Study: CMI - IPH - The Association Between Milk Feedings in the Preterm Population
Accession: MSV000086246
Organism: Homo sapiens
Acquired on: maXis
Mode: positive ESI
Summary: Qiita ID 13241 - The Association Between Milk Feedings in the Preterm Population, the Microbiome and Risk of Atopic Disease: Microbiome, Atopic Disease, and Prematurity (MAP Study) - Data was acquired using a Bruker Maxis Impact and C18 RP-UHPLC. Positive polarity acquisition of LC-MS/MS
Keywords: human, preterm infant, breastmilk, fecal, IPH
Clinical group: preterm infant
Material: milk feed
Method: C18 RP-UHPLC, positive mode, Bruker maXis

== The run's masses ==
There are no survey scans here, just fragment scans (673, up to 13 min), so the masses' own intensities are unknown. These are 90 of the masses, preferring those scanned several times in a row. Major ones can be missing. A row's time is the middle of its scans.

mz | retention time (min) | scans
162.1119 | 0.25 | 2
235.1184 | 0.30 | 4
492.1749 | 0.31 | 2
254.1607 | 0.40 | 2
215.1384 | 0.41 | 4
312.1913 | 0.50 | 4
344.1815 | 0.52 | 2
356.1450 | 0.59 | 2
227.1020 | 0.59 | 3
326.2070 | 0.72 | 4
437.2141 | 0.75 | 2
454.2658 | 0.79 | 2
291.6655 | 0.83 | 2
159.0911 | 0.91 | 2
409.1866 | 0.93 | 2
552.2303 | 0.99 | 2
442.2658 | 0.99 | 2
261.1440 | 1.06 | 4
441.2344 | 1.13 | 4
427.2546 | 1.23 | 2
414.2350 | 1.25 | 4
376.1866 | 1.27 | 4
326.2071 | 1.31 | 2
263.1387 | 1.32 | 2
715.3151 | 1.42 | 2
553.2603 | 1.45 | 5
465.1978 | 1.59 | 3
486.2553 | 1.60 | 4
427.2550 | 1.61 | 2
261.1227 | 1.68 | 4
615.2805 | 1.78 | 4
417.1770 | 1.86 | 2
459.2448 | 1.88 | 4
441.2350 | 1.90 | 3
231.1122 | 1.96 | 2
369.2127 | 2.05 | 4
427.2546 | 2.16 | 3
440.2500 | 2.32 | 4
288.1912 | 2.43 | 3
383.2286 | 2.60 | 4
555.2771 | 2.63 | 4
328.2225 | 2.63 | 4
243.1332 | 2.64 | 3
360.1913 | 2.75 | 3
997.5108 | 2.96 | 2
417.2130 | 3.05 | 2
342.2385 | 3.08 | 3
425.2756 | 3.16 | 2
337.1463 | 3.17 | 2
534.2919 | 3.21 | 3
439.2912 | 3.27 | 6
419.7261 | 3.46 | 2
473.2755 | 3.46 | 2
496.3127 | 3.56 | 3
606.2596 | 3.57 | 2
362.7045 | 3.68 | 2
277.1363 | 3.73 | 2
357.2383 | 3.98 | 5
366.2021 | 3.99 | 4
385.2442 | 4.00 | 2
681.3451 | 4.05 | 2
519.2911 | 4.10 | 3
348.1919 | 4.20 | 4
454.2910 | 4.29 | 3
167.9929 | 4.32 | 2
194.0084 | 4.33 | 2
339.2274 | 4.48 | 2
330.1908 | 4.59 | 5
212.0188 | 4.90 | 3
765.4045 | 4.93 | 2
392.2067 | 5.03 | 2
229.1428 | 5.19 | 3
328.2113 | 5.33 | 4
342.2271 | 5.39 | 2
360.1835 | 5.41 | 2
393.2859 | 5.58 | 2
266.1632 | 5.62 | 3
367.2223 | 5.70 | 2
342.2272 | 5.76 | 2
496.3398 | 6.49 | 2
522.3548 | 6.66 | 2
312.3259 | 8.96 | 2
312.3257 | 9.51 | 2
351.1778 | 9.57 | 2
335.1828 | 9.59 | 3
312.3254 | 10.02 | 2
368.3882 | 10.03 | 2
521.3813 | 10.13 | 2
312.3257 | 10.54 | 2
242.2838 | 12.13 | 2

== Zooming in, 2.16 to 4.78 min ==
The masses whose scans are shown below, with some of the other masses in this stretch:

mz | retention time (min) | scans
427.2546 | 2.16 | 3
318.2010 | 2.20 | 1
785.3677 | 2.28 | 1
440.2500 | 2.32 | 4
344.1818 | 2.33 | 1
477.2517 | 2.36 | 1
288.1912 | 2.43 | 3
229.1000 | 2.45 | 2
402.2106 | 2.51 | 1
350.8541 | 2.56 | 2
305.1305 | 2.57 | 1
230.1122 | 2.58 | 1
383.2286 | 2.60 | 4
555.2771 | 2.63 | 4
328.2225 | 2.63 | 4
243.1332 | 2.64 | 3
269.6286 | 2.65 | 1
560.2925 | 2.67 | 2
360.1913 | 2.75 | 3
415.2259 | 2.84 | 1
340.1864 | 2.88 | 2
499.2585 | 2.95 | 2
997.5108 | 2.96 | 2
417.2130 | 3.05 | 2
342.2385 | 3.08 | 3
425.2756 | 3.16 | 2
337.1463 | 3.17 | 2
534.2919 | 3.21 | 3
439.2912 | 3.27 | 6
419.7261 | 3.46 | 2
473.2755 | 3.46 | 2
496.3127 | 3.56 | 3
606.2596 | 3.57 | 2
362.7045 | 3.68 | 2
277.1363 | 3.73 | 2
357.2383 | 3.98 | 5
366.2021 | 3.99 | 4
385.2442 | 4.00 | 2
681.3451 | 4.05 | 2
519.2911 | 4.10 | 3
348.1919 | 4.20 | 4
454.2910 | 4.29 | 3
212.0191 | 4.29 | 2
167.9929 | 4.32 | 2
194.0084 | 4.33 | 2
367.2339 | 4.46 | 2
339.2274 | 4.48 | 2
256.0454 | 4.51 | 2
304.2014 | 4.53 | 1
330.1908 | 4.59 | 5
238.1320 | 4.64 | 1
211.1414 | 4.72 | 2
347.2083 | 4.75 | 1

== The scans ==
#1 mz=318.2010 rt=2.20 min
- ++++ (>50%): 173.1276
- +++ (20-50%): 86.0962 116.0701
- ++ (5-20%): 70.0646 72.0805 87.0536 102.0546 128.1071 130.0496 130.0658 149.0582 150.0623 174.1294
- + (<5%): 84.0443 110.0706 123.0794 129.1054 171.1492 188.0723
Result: C14H28N3O5+; most likely C14H27N3O5 as [M+H]+. No structure assigned. Confidence 0.82.
Peak formulas, by exact mass:
  m/z 70.0646 C4H8N+
  m/z 72.0805 C4H10N+
  m/z 84.0443 C4H6NO+
  m/z 86.0962 C5H12N+
  m/z 102.0546 C4H8NO2+
  m/z 116.0701 C5H10NO2+
  m/z 128.1071 C7H14NO+
  m/z 130.0496 C5H8NO3+
  m/z 171.1492 C9H19N2O+
  m/z 173.1276 C8H17N2O2+

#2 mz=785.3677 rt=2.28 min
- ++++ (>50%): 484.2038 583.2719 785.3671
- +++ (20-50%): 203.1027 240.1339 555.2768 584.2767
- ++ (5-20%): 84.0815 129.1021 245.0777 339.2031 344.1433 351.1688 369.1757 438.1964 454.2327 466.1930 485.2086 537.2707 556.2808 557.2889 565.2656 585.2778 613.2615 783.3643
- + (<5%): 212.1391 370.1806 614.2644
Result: C33H53N8O14+; most likely C33H52N8O14 as [M+H]+. No structure assigned. Confidence 0.86.
Peak formulas, by exact mass:
  m/z 84.0815 C5H10N+
  m/z 129.1021 C6H13N2O+
  m/z 212.1391 C10H18N3O2+
  m/z 240.1339 C11H18N3O3+
  m/z 245.0777 C10H9N6O2+
  m/z 351.1688 C21H23N2O3+
  m/z 454.2327 C25H32N3O5+
Ranked candidates for C33H52N8O14 [M+H]+:
  CC(C)C(NC(=O)C(CC(=O)O)NC(=O)C(CCC(=O)O)NC(=O)C(CCCCN)NC(=O)C1CCC(=O)N1)C(=O)N1CCCC1C(=O)NC(CO)C(=O)O (in silico): 0.17
  other: 0.83

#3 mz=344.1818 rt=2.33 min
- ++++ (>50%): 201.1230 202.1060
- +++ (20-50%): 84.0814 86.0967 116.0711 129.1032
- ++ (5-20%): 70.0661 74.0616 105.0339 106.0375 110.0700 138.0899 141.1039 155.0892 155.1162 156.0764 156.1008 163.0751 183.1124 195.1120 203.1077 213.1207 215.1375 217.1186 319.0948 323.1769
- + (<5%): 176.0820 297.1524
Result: Ion formula probably C15H26N3O6+. Confidence 0.54.
Peak formulas, by exact mass:
  m/z 84.0814 C5H10N+
  m/z 86.0967 C5H12N+
  m/z 105.0339 C7H5O+
  m/z 110.0700 C5H8N3+
  m/z 116.0711 C5H10NO2+
  m/z 138.0899 C8H12NO+
  m/z 156.0764 C6H10N3O2+
  m/z 156.1008 C8H14NO2+
  m/z 163.0751 C10H11O2+
  m/z 176.0820 C9H10N3O+
  m/z 183.1124 C9H15N2O2+
  m/z 195.1120 C10H15N2O2+
  m/z 201.1230 C9H17N2O3+
  m/z 202.1060 C9H16NO4+
  m/z 215.1375 C10H19N2O3+
  m/z 217.1186 C9H17N2O4+
Ranked candidates for C15H25N3O6 [M+H]+:
  Asp-Leu-Pro, CC(C)CC(NC(=O)C(N)CC(=O)O)C(=O)N1CCCC1C(=O)O: 0.21
  Asp-Ile-Pro, CCC(C)C(NC(=O)C(N)CC(=O)O)C(=O)N1CCCC1C(=O)O: 0.08
  Leu-Asp-Pro, CC(C)CC(N)C(=O)NC(CC(=O)O)C(=O)N1CCCC1C(=O)O: 0.05
  Glu-Val-Pro, CC(C)C(NC(=O)C(N)CCC(=O)O)C(=O)N1CCCC1C(=O)O: 0.04
  other: 0.62

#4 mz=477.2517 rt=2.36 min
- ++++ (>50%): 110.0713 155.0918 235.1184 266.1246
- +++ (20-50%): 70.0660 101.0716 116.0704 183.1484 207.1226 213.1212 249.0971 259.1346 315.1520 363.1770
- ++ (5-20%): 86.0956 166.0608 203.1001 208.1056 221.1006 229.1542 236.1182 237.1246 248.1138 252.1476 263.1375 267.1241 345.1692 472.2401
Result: By mass alone: 155.0918 C6H11N4O+, 116.0704 C5H10NO2+, 86.0956 C5H12N+.

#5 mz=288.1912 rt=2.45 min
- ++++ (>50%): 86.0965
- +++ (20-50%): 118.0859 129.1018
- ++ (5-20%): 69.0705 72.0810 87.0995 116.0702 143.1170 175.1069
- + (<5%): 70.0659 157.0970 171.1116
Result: [M+H]+ of C13H25N3O4; a weak lead is Ile-Gly-Val, CCC(C)C(N)C(=O)NCC(=O)NC(C(=O)O)C(C)C or something close to it. Confidence 0.57.
Peak formulas, by exact mass:
  m/z 69.0705 C5H9+
  m/z 72.0810 C4H10N+
  m/z 86.0965 C5H12N+
  m/z 116.0702 C5H10NO2+
  m/z 118.0859 C5H12NO2+
  m/z 129.1018 C6H13N2O+
  m/z 143.1170 C7H15N2O+
  m/z 175.1069 C7H15N2O3+

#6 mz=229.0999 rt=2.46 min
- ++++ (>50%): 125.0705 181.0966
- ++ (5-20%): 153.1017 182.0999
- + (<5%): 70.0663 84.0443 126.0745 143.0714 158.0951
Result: [M+H]+ of C10H16N2O2S; a weak lead is cyclo(methionylpropyl), CSCCC1NC(=O)C2CCCN2C1=O or something close to it. Confidence 0.60.
Peak formulas, by exact mass:
  m/z 125.0705 C6H9N2O+
  m/z 153.1017 C8H13N2O+ (loss of C2H4OS)
  m/z 181.0966 C9H13N2O2+ (loss of CH4S)

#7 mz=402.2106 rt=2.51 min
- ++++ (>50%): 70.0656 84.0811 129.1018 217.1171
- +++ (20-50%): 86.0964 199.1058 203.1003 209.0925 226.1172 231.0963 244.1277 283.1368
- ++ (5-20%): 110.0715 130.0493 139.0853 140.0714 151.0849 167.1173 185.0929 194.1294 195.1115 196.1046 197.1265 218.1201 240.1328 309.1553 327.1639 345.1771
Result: By mass alone: 130.0493 C5H8NO3+, 86.0964 C5H12N+, 84.0811 C5H10N+, 70.0656 C4H8N+. Commonly read as 86.0964 (leucine or isoleucine immonium), 84.0811 (lysine or pipecolate immonium), 70.0656 (proline immonium), though other structures fit.

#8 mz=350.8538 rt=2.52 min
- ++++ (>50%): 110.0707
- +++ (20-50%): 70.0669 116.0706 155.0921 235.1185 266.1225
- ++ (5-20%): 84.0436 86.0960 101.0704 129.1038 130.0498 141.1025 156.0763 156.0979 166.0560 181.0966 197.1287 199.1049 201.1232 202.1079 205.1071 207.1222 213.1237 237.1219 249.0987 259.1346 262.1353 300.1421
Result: By mass alone: 141.1025 C7H13N2O+, 130.0498 C5H8NO3+, 116.0706 C5H10NO2+, 101.0704 C4H9N2O+, 86.0960 C5H12N+, 84.0436 C4H6NO+.

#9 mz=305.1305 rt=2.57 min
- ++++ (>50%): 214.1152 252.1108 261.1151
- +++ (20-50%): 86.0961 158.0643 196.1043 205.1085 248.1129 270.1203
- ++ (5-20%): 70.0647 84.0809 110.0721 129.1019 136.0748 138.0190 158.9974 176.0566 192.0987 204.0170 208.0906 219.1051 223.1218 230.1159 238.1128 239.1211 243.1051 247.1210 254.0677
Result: By mass alone: 86.0961 C5H12N+, 84.0809 C5H10N+, 70.0647 C4H8N+. Commonly read as 86.0961 (leucine or isoleucine immonium), 84.0809 (lysine or pipecolate immonium), 70.0647 (proline immonium), though other structures fit.

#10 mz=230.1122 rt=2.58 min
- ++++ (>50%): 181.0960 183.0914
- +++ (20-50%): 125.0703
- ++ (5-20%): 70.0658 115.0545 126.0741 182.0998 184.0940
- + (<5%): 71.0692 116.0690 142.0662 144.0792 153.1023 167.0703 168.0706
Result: By mass alone: 70.0658 C4H8N+.

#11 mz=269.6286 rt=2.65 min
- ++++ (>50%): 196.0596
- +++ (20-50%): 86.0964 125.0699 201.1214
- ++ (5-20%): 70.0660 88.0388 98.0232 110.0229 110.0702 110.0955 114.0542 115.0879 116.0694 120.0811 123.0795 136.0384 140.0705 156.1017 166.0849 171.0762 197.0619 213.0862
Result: Unknown.

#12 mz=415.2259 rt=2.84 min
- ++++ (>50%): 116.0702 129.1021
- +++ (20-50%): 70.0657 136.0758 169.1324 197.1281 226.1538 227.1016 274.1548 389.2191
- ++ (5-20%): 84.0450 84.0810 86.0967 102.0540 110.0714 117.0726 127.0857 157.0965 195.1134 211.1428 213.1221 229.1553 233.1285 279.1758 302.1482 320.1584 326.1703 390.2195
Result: By mass alone: 136.0758 C8H10NO+, 129.1021 C6H13N2O+, 116.0702 C5H10NO2+, 102.0540 C4H8NO2+, 86.0967 C5H12N+, 84.0810 C5H10N+, 84.0450 C4H6NO+, 70.0657 C4H8N+. Commonly read as 136.0758 (tyrosine immonium), 86.0967 (leucine or isoleucine immonium), 84.0810 (lysine or pipecolate immonium), though other structures fit. Formula candidates: C20H35N2O5S+, score 0.14.

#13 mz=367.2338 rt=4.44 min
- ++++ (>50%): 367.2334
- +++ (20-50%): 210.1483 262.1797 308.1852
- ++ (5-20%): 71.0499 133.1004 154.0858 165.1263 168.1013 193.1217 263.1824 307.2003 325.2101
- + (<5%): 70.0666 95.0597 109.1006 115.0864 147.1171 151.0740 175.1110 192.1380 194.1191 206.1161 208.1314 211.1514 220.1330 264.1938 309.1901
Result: Formula candidates: C18H31N4O4+, score 0.87. If right, neutral C18H30N4O4, [M+H]+. Under C18H31N4O4+: peaks explained: 325.2101 C17H29N2O4+, 308.1852 C17H26NO4+, 307.2003 C17H27N2O3+, 264.1938 C16H26NO2+, 262.1797 C16H24NO2+, 220.1330 C13H18NO2+, 210.1483 C12H20NO2+, 206.1161 C12H16NO2+, 193.1217 C12H17O2+, 192.1380 C12H18NO+, 175.1110 C12H15O+, 168.1013 C9H14NO2+, 165.1263 C11H17O+, 154.0858 C8H12NO2+, 151.0740 C9H11O2+, 147.1171 C11H15+, 133.1004 C10H13+, 115.0864 C5H11N2O+, 109.1006 C8H13+, 95.0597 C5H7N2+, 71.0499 C4H7O+.

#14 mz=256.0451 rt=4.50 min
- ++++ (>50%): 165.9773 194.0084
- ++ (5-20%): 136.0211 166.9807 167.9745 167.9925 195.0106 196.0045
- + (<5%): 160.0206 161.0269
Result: Likely 2-[2-(1,3-benzothiazol-2-ylsulfanyl)ethoxy]ethanol, OCCOCCSc1nc2ccccc2s1 (C11H13NO2S2, [M+H]+). Confidence 0.79.
Peak formulas, by exact mass:
  m/z 136.0211 C7H6NS+
  m/z 165.9773 C7H4NS2+ (loss of C4H10O2)
  m/z 167.9925 C7H6NS2+ (loss of C4H8O2)
  m/z 194.0084 C9H8NS2+ (loss of C2H6O2)
Ranked candidates for C11H13NO2S2 [M+H]+:
  2-[2-(1,3-benzothiazol-2-ylsulfanyl)ethoxy]ethanol, OCCOCCSc1nc2ccccc2s1: 0.79
  other: 0.21

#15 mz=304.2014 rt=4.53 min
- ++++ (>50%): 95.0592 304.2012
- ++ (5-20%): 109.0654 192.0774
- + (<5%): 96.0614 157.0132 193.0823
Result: C17H26N3O2+; most likely C17H25N3O2 as [M+H]+. No structure assigned. Confidence 0.72.
Peak formulas, by exact mass:
  m/z 95.0592 C5H7N2+
  m/z 109.0654 C7H9O+
  m/z 304.2012 C17H26N3O2+ precursor

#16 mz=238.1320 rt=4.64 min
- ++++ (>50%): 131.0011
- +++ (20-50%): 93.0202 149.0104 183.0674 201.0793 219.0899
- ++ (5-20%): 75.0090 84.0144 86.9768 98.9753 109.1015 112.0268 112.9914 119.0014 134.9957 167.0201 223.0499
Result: Likely calcium adduct ion: CaC8H24NO4+. Confidence 0.54.

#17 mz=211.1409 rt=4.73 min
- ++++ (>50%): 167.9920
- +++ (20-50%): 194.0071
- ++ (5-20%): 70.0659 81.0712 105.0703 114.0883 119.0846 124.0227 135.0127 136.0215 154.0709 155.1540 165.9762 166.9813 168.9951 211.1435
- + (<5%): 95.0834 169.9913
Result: By mass alone: 155.1540 C9H19N2+, 70.0659 C4H8N+.

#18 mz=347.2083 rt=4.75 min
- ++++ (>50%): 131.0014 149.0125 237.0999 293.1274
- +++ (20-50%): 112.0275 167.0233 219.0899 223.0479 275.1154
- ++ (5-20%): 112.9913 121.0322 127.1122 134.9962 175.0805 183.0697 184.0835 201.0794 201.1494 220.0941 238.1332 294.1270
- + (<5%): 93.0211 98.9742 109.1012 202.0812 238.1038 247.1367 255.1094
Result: Mass differences fit C6H10O4 to 201.1494. By mass alone: 127.1122 C8H15O+.

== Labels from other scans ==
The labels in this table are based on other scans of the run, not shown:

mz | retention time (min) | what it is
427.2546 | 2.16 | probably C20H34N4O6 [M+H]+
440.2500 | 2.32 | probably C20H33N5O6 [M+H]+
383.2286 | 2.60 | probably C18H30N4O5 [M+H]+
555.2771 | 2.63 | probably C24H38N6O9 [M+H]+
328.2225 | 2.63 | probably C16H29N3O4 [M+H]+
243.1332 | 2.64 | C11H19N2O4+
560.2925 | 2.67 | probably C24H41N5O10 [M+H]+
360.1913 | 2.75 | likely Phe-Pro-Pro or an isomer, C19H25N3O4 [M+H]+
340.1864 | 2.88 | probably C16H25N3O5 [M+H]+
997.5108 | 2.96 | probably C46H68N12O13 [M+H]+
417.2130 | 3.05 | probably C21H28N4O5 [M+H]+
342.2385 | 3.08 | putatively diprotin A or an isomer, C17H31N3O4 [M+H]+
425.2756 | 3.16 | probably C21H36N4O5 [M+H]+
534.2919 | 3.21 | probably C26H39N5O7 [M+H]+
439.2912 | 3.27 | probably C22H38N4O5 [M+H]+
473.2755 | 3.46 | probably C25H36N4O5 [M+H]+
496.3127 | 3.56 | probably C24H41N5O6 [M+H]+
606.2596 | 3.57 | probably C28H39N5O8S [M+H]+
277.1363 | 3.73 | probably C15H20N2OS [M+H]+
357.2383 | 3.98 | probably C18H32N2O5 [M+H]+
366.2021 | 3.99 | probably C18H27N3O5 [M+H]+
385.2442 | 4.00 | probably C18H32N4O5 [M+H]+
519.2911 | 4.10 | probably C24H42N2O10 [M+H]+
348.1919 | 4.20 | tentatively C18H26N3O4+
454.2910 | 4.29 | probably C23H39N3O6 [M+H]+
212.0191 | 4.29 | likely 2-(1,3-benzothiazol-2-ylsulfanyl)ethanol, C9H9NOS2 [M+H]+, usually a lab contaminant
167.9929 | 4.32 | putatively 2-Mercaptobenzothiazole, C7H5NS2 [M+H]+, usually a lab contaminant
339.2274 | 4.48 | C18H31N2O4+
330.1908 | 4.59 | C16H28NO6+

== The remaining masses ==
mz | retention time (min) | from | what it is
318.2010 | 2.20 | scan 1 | probably C14H27N3O5 [M+H]+
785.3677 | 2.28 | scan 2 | probably C33H52N8O14 [M+H]+
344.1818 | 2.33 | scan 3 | tentatively C15H26N3O6+
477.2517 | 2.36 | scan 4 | unlabelled
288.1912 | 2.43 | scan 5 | tentatively Ile-Gly-Val or an isomer, C13H25N3O4 [M+H]+
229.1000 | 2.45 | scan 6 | tentatively cyclo(methionylpropyl) or an isomer, C10H16N2O2S [M+H]+
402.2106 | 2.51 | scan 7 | unlabelled
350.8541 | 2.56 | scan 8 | unlabelled
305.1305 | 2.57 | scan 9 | unlabelled
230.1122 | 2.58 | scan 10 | unlabelled
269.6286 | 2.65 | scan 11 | unlabelled
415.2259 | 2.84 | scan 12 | unlabelled
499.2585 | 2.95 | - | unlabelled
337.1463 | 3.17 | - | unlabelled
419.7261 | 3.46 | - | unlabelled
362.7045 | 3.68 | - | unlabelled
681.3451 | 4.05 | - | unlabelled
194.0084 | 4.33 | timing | probably [M+H-H2O]+ of the molecule that gives 212.0191 (likely 2-(1,3-benzothiazol-2-ylsulfanyl)ethanol), usually a lab contaminant
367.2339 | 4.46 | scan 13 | unlabelled
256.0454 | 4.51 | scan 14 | likely 2-[2-(1,3-benzothiazol-2-ylsulfanyl)ethoxy]ethanol, C11H13NO2S2 [M+H]+, usually a lab contaminant
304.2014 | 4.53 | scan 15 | probably C17H25N3O2 [M+H]+
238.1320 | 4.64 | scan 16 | probably a calcium adduct ion
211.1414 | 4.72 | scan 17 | unlabelled
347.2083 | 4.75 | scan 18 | unlabelled

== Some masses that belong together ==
- At 4.29 min, 2 masses probably come from one molecule, likely 2-(1,3-benzothiazol-2-ylsulfanyl)ethanol (C9H9NOS2), usually a lab contaminant: 212.0191 [M+H]+ and 194.0084 [M+H-H2O]+.